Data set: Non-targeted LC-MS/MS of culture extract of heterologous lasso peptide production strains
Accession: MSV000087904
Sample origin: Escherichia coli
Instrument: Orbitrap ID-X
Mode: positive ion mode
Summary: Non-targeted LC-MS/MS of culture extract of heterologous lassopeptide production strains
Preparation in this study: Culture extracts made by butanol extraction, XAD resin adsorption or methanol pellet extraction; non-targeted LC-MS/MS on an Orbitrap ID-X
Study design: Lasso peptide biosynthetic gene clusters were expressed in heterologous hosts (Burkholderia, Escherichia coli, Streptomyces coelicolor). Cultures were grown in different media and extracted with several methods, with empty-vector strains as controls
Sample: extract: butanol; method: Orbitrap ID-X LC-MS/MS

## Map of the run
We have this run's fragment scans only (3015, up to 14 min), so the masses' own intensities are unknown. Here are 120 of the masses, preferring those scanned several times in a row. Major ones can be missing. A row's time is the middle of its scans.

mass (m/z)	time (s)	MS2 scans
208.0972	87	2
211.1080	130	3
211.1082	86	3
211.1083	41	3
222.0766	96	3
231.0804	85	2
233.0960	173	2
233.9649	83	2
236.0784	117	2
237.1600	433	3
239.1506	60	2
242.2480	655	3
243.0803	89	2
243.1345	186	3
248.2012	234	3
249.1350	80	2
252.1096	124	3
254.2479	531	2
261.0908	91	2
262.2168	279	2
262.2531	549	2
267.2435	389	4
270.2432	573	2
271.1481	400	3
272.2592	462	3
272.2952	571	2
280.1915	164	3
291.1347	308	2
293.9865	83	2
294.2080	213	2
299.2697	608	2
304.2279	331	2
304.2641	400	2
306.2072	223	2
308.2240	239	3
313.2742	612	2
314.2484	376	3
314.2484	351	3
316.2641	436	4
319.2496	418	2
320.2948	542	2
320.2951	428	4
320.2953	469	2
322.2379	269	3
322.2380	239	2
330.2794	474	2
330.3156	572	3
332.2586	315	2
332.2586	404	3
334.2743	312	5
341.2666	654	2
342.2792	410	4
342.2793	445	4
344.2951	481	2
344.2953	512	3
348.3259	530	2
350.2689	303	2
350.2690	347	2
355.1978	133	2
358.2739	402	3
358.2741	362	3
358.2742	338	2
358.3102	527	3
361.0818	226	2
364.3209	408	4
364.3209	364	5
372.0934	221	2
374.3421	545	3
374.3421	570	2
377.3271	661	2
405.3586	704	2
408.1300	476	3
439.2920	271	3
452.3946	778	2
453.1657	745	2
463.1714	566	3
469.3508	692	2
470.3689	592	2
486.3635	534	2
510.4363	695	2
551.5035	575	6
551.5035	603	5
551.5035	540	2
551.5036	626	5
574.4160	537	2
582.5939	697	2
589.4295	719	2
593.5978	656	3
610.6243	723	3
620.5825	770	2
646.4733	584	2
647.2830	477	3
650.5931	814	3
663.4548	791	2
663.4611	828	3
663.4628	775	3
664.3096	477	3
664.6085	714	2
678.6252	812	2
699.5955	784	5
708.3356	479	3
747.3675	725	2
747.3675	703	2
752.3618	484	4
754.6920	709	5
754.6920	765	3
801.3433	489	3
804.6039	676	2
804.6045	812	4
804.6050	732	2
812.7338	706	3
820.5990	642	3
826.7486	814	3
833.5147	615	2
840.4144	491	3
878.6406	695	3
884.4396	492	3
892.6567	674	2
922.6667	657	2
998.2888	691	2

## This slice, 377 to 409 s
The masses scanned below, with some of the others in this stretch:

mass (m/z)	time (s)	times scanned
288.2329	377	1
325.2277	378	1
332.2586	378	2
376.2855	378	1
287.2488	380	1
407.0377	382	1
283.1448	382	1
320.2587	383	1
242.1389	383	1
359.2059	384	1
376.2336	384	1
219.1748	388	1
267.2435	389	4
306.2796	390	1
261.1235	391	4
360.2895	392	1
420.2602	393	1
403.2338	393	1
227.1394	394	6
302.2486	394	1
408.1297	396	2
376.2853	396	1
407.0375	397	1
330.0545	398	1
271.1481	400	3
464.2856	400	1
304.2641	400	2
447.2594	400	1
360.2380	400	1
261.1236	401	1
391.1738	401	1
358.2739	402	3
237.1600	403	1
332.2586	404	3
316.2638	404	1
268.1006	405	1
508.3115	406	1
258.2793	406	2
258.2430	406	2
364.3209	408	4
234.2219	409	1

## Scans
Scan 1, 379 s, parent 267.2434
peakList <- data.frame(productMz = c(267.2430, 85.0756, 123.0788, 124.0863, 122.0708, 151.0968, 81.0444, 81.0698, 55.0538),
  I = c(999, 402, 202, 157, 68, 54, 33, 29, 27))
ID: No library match. Formula: undetermined. By mass alone: 85.0756 C4H9N2+, 81.0698 C6H9+, 81.0444 C4H5N2+, 55.0538 C4H7+.

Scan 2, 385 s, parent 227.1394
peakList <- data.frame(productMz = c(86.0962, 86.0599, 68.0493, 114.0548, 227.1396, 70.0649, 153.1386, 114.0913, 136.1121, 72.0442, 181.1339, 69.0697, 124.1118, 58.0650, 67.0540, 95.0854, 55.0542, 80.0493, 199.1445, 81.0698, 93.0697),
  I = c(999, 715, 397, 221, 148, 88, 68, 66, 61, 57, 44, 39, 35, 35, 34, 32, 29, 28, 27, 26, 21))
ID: [M+H]+ of C11H18N2O3. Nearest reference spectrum cyclo(L-Leu-L-4-Hyp), CC(C)CC1NC(=O)C2CC(O)CN2C1=O; the fit is partial, so an isomer is as likely. Class: Carboxylic acids and derivatives.
Peaks: 58.0650 C3H8N+; 67.0540 C5H7+; 68.0493 C4H6N+; 69.0697 C5H9+; 70.0649 C4H8N+; 72.0442 C3H6NO+; 80.0493 C5H6N+; 81.0698 C6H9+; 86.0599 C4H8NO+; 86.0962 C5H12N+; 93.0697 C7H9+; 114.0548 C5H8NO2+; 114.0913 C6H12NO+; 124.1118 C8H14N+; 136.1121 C9H14N+; 153.1386 C9H17N2+; 181.1339 C10H17N2O+; 199.1445 C10H19N2O2+; 227.1396 C11H19N2O3+ (precursor)

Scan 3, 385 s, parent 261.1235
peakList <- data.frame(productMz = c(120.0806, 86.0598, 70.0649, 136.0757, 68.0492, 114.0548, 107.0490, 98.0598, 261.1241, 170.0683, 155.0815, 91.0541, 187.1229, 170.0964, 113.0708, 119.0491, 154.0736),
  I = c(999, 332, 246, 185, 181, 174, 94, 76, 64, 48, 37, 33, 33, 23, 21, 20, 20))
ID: C14H17N2O3+; most likely C14H16N2O3 as [M+H]+. No structure assigned. Likely class: Carboxylic acids and derivatives.
Peaks: 68.0492 C4H6N+; 70.0649 C4H8N+; 86.0598 C4H8NO+; 98.0598 C5H8NO+; 107.0490 C7H7O+; 114.0548 C5H8NO2+; 120.0806 C8H10N+; 136.0757 C8H10NO+; 261.1241 C14H17N2O3+ (precursor)

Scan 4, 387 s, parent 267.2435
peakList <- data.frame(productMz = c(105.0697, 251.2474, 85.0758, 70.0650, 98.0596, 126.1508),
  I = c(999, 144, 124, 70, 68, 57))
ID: Formula only (level 4): ion C16H31N2O+; adduct uncertain.
Peaks: 70.0650 C4H8N+; 85.0758 C4H9N2+; 98.0596 C5H8NO+; 105.0697 C8H9+

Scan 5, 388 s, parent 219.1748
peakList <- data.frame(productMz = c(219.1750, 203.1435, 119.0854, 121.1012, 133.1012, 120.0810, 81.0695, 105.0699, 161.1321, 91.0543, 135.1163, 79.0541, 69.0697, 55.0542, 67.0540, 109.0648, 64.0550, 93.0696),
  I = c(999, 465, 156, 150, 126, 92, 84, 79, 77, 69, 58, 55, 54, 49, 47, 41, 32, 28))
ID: Precursor ion composition C15H23O+; no structure assigned.
Peaks: 55.0542 C4H7+; 67.0540 C5H7+; 69.0697 C5H9+; 79.0541 C6H7+; 81.0695 C6H9+; 91.0543 C7H7+; 93.0696 C7H9+; 105.0699 C8H9+; 109.0648 C7H9O+; 119.0854 C9H11+; 121.1012 C9H13+; 133.1012 C10H13+; 135.1163 C10H15+; 161.1321 C12H17+; 203.1435 C14H19O+; 219.1750 C15H23O+ (precursor)

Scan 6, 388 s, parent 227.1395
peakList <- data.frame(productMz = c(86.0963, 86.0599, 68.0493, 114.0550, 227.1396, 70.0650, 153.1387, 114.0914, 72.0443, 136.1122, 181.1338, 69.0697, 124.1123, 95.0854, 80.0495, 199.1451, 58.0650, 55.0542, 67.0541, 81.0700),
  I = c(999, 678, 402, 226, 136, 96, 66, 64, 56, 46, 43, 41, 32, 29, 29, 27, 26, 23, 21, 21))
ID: Level 3: C11H18N2O3 | [M+H]+ | cyclo(L-Leu-L-4-Hyp) or isomer | CC(C)CC1NC(=O)C2CC(O)CN2C1=O. Belongs to Organic acids and derivatives > Carboxylic acids and derivatives.
Peaks: 58.0650 C3H8N+; 67.0541 C5H7+; 68.0493 C4H6N+; 69.0697 C5H9+; 70.0650 C4H8N+; 72.0443 C3H6NO+; 80.0495 C5H6N+; 81.0700 C6H9+; 86.0599 C4H8NO+; 86.0963 C5H12N+; 114.0550 C5H8NO2+; 114.0914 C6H12NO+; 124.1123 C8H14N+; 136.1122 C9H14N+; 153.1387 C9H17N2+; 181.1338 C10H17N2O+; 227.1396 C11H19N2O3+ (precursor)

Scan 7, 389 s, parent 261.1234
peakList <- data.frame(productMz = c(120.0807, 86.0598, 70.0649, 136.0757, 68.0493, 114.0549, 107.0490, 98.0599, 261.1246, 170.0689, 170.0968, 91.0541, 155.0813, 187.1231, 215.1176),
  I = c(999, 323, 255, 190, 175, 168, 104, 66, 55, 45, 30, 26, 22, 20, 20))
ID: C14H17N2O3+; most likely C14H16N2O3 as [M+H]+. No structure assigned. Likely class: Carboxylic acids and derivatives.
Peaks: 68.0493 C4H6N+; 70.0649 C4H8N+; 86.0598 C4H8NO+; 98.0599 C5H8NO+; 107.0490 C7H7O+; 114.0549 C5H8NO2+; 120.0807 C8H10N+; 136.0757 C8H10NO+; 261.1246 C14H17N2O3+ (precursor)

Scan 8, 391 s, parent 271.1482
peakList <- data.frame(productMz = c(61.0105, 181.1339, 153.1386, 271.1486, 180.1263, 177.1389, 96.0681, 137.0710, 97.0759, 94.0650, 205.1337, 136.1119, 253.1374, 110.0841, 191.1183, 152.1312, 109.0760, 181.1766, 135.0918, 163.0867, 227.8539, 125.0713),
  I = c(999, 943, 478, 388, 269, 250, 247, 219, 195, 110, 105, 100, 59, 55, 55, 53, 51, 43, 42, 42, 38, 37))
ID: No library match. Ranked ion formulas (unconfirmed): C13H23N2O2S+ 0.88. Top candidate: [M+H]+ of C13H22N2O2S. Assuming C13H23N2O2S+: assigned product ions: 253.1374 C13H21N2OS+, 205.1337 C12H17N2O+, 191.1183 C11H15N2O+, 181.1339 C10H17N2O+, 177.1389 C11H17N2+, 163.0867 C9H11N2O+, 153.1386 C9H17N2+, 137.0710 C7H9N2O+, 136.1119 C9H14N+, 135.0918 C8H11N2+, 109.0760 C6H9N2+, 97.0759 C5H9N2+, 94.0650 C6H8N+, 61.0105 C2H5S+.

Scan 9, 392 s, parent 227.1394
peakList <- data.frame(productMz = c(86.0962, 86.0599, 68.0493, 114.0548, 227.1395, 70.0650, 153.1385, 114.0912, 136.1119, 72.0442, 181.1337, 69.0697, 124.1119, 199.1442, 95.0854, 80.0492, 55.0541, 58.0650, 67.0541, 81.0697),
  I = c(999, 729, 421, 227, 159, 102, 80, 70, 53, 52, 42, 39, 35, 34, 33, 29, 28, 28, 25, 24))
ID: C11H18N2O3, [M+H]+: cyclo(L-Leu-L-4-Hyp) or an isomer (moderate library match). CC(C)CC1NC(=O)C2CC(O)CN2C1=O. (Carboxylic acids and derivatives).
Peaks: 58.0650 C3H8N+; 67.0541 C5H7+; 68.0493 C4H6N+; 69.0697 C5H9+; 70.0650 C4H8N+; 72.0442 C3H6NO+; 80.0492 C5H6N+; 81.0697 C6H9+; 86.0599 C4H8NO+; 86.0962 C5H12N+; 114.0548 C5H8NO2+; 114.0912 C6H12NO+; 124.1119 C8H14N+; 136.1119 C9H14N+; 153.1385 C9H17N2+; 181.1337 C10H17N2O+; 199.1442 C10H19N2O2+; 227.1395 C11H19N2O3+ (precursor)

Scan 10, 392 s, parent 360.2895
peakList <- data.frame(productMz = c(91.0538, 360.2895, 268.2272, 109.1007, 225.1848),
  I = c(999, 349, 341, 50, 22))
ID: The ion is C23H38NO2+. Likely class: Benzene and substituted derivatives.
Peaks: 91.0538 C7H7+; 109.1007 C8H13+; 268.2272 C16H30NO2+; 360.2895 C23H38NO2+ (precursor)

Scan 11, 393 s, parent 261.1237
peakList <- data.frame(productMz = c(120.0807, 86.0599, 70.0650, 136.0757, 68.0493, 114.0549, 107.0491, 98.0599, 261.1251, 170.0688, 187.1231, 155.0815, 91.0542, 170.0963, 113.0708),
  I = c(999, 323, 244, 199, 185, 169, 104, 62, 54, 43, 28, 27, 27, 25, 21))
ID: C14H17N2O3+; most likely C14H16N2O3 as [M+H]+. No structure assigned. Likely class: Carboxylic acids and derivatives.
Peaks: 68.0493 C4H6N+; 70.0650 C4H8N+; 86.0599 C4H8NO+; 98.0599 C5H8NO+; 107.0491 C7H7O+; 114.0549 C5H8NO2+; 120.0807 C8H10N+; 136.0757 C8H10NO+; 261.1251 C14H17N2O3+ (precursor)

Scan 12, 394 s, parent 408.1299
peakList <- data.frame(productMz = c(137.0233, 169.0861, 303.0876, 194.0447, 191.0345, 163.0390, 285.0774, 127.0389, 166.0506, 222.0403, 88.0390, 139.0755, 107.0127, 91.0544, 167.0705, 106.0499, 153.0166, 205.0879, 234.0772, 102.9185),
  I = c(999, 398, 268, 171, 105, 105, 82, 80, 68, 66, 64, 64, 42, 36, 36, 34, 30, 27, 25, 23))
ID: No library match. Formula: undetermined. By mass alone: 169.0861 C9H13O3+, 139.0755 C8H11O2+, 127.0389 C6H7O3+, 88.0390 C3H6NO2+.

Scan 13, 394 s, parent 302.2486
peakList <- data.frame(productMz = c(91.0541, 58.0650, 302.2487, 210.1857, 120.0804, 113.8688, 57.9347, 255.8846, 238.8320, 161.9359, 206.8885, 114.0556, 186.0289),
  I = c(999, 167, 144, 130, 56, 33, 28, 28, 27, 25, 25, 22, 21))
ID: The ion is C20H32NO+.
Peaks: 58.0650 C3H8N+; 91.0541 C7H7+; 120.0804 C8H10N+; 210.1857 C13H24NO+; 302.2487 C20H32NO+ (precursor)
Possible structures for C20H32NO [M]+ (probability): C=CC(=O)CCCCCCCC[N+](C)(C)Cc1ccccc1 (in silico): 8%; C=CCCCCCCCC(=O)C[N+](C)(C)Cc1ccccc1 (in silico): 5%; not listed: 87%

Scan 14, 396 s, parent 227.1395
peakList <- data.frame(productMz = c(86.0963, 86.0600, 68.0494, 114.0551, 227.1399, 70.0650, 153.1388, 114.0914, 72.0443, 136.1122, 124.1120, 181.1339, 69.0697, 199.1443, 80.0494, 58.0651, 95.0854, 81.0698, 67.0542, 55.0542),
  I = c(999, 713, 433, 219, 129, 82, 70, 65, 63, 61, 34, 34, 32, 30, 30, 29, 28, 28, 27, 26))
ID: Level 3: C11H18N2O3 | [M+H]+ | cyclo(L-Leu-L-4-Hyp) or isomer | CC(C)CC1NC(=O)C2CC(O)CN2C1=O. Compound class: Carboxylic acids and derivatives.
Peaks: 58.0651 C3H8N+; 67.0542 C5H7+; 68.0494 C4H6N+; 69.0697 C5H9+; 70.0650 C4H8N+; 72.0443 C3H6NO+; 80.0494 C5H6N+; 81.0698 C6H9+; 86.0600 C4H8NO+; 86.0963 C5H12N+; 114.0551 C5H8NO2+; 114.0914 C6H12NO+; 124.1120 C8H14N+; 136.1122 C9H14N+; 153.1388 C9H17N2+; 181.1339 C10H17N2O+; 199.1443 C10H19N2O2+; 227.1399 C11H19N2O3+ (precursor)

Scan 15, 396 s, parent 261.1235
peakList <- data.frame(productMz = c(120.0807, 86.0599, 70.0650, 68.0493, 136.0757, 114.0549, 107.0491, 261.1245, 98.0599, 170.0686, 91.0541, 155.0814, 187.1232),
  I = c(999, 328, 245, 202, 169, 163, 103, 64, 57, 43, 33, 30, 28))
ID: C14H17N2O3+; most likely C14H16N2O3 as [M+H]+. No structure assigned. Likely class: Carboxylic acids and derivatives.
Peaks: 68.0493 C4H6N+; 70.0650 C4H8N+; 86.0599 C4H8NO+; 98.0599 C5H8NO+; 107.0491 C7H7O+; 114.0549 C5H8NO2+; 120.0807 C8H10N+; 136.0757 C8H10NO+; 261.1245 C14H17N2O3+ (precursor)

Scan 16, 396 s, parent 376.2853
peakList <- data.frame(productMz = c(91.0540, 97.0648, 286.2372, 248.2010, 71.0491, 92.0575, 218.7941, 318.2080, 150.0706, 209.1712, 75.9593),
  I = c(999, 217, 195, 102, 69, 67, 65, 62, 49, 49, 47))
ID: The ion is C23H38NO3+.
Peaks: 71.0491 C4H7O+; 91.0540 C7H7+; 97.0648 C6H9O+; 248.2010 C16H26NO+; 286.2372 C16H32NO3+
Possible structures for C23H37NO3 [M+H]+ (probability): O=C(O)CCCCCCCCCCCCCCC(=O)NCc1ccccc1 (in silico): 15%; not listed: 85%

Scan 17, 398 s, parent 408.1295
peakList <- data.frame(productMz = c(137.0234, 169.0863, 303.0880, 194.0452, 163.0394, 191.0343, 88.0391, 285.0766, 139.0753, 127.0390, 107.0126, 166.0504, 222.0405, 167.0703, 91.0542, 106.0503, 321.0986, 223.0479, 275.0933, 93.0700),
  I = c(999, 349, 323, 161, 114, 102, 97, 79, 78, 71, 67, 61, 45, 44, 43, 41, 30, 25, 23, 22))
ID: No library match. Formula: undetermined. By mass alone: 169.0863 C9H13O3+, 139.0753 C8H11O2+, 127.0390 C6H7O3+, 88.0391 C3H6NO2+.

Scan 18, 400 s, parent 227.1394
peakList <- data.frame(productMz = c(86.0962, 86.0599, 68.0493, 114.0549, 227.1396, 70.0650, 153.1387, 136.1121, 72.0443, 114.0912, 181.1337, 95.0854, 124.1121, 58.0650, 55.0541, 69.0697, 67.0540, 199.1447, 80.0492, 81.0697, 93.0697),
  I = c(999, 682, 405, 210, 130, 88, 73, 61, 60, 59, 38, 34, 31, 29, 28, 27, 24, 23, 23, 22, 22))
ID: Level 3: C11H18N2O3 | [M+H]+ | cyclo(L-Leu-L-4-Hyp) or isomer | CC(C)CC1NC(=O)C2CC(O)CN2C1=O. Belongs to Organic acids and derivatives > Carboxylic acids and derivatives.
Peaks: 58.0650 C3H8N+; 67.0540 C5H7+; 68.0493 C4H6N+; 69.0697 C5H9+; 70.0650 C4H8N+; 72.0443 C3H6NO+; 80.0492 C5H6N+; 81.0697 C6H9+; 86.0599 C4H8NO+; 86.0962 C5H12N+; 93.0697 C7H9+; 114.0549 C5H8NO2+; 114.0912 C6H12NO+; 124.1121 C8H14N+; 136.1121 C9H14N+; 153.1387 C9H17N2+; 181.1337 C10H17N2O+; 199.1447 C10H19N2O2+; 227.1396 C11H19N2O3+ (precursor)

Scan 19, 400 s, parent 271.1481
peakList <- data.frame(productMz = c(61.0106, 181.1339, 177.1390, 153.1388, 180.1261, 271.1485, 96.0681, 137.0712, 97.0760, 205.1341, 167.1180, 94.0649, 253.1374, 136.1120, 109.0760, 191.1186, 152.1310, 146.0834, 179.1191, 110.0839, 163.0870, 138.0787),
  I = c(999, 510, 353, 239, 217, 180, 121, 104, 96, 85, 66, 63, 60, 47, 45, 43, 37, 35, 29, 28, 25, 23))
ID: Best formula C13H22N2O2S as [M+H]+; not identified further.
Peaks: 61.0106 C2H5S+; 94.0649 C6H8N+; 97.0760 C5H9N2+; 109.0760 C6H9N2+; 136.1120 C9H14N+; 137.0712 C7H9N2O+; 153.1388 C9H17N2+; 167.1180 C9H15N2O+; 177.1390 C11H17N2+; 180.1261 C10H16N2O+•; 181.1339 C10H17N2O+; 191.1186 C11H15N2O+; 205.1341 C12H17N2O+; 253.1374 C13H21N2OS+; 271.1485 C13H23N2O2S+ (precursor)

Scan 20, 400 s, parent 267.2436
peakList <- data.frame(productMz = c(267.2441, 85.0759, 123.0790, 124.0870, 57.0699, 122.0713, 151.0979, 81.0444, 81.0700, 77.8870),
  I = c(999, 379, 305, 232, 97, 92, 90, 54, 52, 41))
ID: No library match. Formula: undetermined. By mass alone: 85.0759 C4H9N2+, 81.0700 C6H9+, 81.0444 C4H5N2+, 57.0699 C4H9+.

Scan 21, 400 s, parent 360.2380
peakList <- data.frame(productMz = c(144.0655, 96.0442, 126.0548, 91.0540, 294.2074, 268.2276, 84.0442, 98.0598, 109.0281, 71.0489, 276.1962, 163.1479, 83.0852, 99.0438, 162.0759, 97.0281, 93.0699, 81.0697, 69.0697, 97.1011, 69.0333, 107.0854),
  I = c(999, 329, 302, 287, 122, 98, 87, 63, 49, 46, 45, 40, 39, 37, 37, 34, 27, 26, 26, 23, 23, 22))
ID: The ion is C18H34NO6+.
Peaks: 71.0489 C4H7O+; 84.0442 C4H6NO+; 91.0540 C7H7+; 96.0442 C5H6NO+; 98.0598 C5H8NO+; 109.0281 C6H5O2+; 126.0548 C6H8NO2+; 144.0655 C6H10NO3+; 163.1479 C12H19+; 268.2276 C16H30NO2+; 276.1962 C17H26NO2+

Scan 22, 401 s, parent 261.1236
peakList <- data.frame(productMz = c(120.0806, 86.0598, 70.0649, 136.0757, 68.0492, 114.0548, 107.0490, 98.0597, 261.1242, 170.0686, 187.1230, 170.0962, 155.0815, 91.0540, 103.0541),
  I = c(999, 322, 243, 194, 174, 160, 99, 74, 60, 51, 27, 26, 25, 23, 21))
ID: C14H17N2O3+; most likely C14H16N2O3 as [M+H]+. No structure assigned. Likely class: Carboxylic acids and derivatives.
Peaks: 68.0492 C4H6N+; 70.0649 C4H8N+; 86.0598 C4H8NO+; 98.0597 C5H8NO+; 107.0490 C7H7O+; 114.0548 C5H8NO2+; 120.0806 C8H10N+; 136.0757 C8H10NO+; 261.1242 C14H17N2O3+ (precursor)

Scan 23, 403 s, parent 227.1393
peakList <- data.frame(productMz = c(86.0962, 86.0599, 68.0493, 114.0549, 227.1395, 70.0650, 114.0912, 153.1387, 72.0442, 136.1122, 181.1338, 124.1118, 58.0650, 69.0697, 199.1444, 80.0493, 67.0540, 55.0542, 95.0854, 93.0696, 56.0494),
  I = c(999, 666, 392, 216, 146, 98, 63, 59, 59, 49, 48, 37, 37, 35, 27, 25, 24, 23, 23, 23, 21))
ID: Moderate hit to cyclo(L-Leu-L-4-Hyp), CC(C)CC1NC(=O)C2CC(O)CN2C1=O; C11H18N2O3 as [M+H]+. The formula is firmer than the structure. Class: Carboxylic acids and derivatives.
Peaks: 58.0650 C3H8N+; 67.0540 C5H7+; 68.0493 C4H6N+; 69.0697 C5H9+; 70.0650 C4H8N+; 72.0442 C3H6NO+; 80.0493 C5H6N+; 86.0599 C4H8NO+; 86.0962 C5H12N+; 93.0696 C7H9+; 114.0549 C5H8NO2+; 114.0912 C6H12NO+; 124.1118 C8H14N+; 136.1122 C9H14N+; 153.1387 C9H17N2+; 181.1338 C10H17N2O+; 199.1444 C10H19N2O2+; 227.1395 C11H19N2O3+ (precursor)

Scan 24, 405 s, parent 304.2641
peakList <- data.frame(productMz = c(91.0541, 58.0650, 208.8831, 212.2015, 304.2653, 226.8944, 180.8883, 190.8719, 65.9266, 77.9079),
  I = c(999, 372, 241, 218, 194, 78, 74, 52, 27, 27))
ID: C20H34NO+; most likely C20H34NO as [M]+. No structure assigned. Likely class: Benzene and substituted derivatives.
Peaks: 58.0650 C3H8N+; 91.0541 C7H7+; 212.2015 C13H26NO+; 304.2653 C20H34NO+ (precursor)
Possible structures for C20H34NO [M]+ (probability): CC(=O)CCCCCCCCC[N+](C)(C)Cc1ccccc1 (in silico): 22%; not listed: 78%

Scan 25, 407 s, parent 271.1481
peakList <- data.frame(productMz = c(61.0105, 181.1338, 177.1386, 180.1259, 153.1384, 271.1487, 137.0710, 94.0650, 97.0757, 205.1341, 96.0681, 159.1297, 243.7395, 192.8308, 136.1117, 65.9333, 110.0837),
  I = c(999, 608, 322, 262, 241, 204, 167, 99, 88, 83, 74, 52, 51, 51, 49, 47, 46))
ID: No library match. Ranked ion formulas (unconfirmed): C13H23N2O2S+ 0.83. Top candidate: [M+H]+ of C13H22N2O2S. Assuming C13H23N2O2S+: fragments: 205.1341 C12H17N2O+, 181.1338 C10H17N2O+, 177.1386 C11H17N2+, 153.1384 C9H17N2+, 137.0710 C7H9N2O+, 136.1117 C9H14N+, 97.0757 C5H9N2+, 94.0650 C6H8N+, 61.0105 C2H5S+.

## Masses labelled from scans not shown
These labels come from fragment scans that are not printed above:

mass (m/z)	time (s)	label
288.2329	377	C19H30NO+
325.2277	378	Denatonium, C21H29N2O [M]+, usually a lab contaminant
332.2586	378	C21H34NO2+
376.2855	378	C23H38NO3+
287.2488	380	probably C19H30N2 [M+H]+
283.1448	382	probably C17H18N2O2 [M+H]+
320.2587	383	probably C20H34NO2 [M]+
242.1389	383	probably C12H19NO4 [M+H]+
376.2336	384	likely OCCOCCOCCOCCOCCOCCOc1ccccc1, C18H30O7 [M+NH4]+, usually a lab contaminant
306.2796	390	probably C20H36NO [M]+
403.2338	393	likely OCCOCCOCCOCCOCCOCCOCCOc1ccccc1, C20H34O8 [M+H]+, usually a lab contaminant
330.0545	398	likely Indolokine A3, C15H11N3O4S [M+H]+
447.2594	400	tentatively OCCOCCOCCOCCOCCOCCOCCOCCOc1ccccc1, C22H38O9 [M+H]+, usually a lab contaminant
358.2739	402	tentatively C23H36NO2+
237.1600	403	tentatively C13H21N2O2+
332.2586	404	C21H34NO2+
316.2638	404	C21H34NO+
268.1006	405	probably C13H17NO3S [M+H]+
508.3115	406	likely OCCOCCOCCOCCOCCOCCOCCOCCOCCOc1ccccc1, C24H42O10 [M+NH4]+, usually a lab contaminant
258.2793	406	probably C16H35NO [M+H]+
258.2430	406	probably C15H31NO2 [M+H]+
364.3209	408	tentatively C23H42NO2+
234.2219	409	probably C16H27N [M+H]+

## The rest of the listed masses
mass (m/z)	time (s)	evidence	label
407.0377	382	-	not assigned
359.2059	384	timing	probably [M+H]+ of the molecule that gives 376.2336 (likely OCCOCCOCCOCCOCCOCCOc1ccccc1), usually a lab contaminant
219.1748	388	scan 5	C15H23O+
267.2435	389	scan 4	C16H31N2O+
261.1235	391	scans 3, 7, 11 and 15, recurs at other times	probably C14H16N2O3 [M+H]+ (perhaps background, or a peak's tail)
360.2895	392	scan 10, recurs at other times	C23H38NO2+ (perhaps background, or a peak's tail)
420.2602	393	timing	probably [M+NH4]+ of the molecule that gives 403.2338 (likely OCCOCCOCCOCCOCCOCCOCCOc1ccccc1), usually a lab contaminant
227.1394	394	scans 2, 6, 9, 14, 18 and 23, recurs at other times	tentatively cyclo(L-Leu-L-4-Hyp) or an isomer, C11H18N2O3 [M+H]+ (perhaps background, or a peak's tail)
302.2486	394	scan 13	C20H32NO+
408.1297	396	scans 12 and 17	not assigned
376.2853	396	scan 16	C23H38NO3+
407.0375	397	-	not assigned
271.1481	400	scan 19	probably C13H22N2O2S [M+H]+
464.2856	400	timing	probably [M+NH4]+ of the molecule that gives 447.2594 (tentatively OCCOCCOCCOCCOCCOCCOCCOCCOc1ccccc1), usually a lab contaminant
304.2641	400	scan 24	probably C20H34NO [M]+
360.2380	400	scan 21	C18H34NO6+
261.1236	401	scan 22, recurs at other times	probably C14H16N2O3 [M+H]+ (perhaps background, or a peak's tail)
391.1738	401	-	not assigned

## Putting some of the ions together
- At 384 s, 2 masses probably come from one molecule, likely OCCOCCOCCOCCOCCOCCOc1ccccc1 (C18H30O7), usually a lab contaminant: 376.2336 [M+NH4]+ and 359.2059 [M+H]+.
- At 393 s, 2 masses probably come from one molecule, likely OCCOCCOCCOCCOCCOCCOCCOc1ccccc1 (C20H34O8), usually a lab contaminant: 403.2338 [M+H]+ and 420.2602 [M+NH4]+.
- At 400 s, 2 masses probably come from one molecule, tentatively OCCOCCOCCOCCOCCOCCOCCOCCOc1ccccc1 (C22H38O9), usually a lab contaminant: 447.2594 [M+H]+ and 464.2856 [M+NH4]+.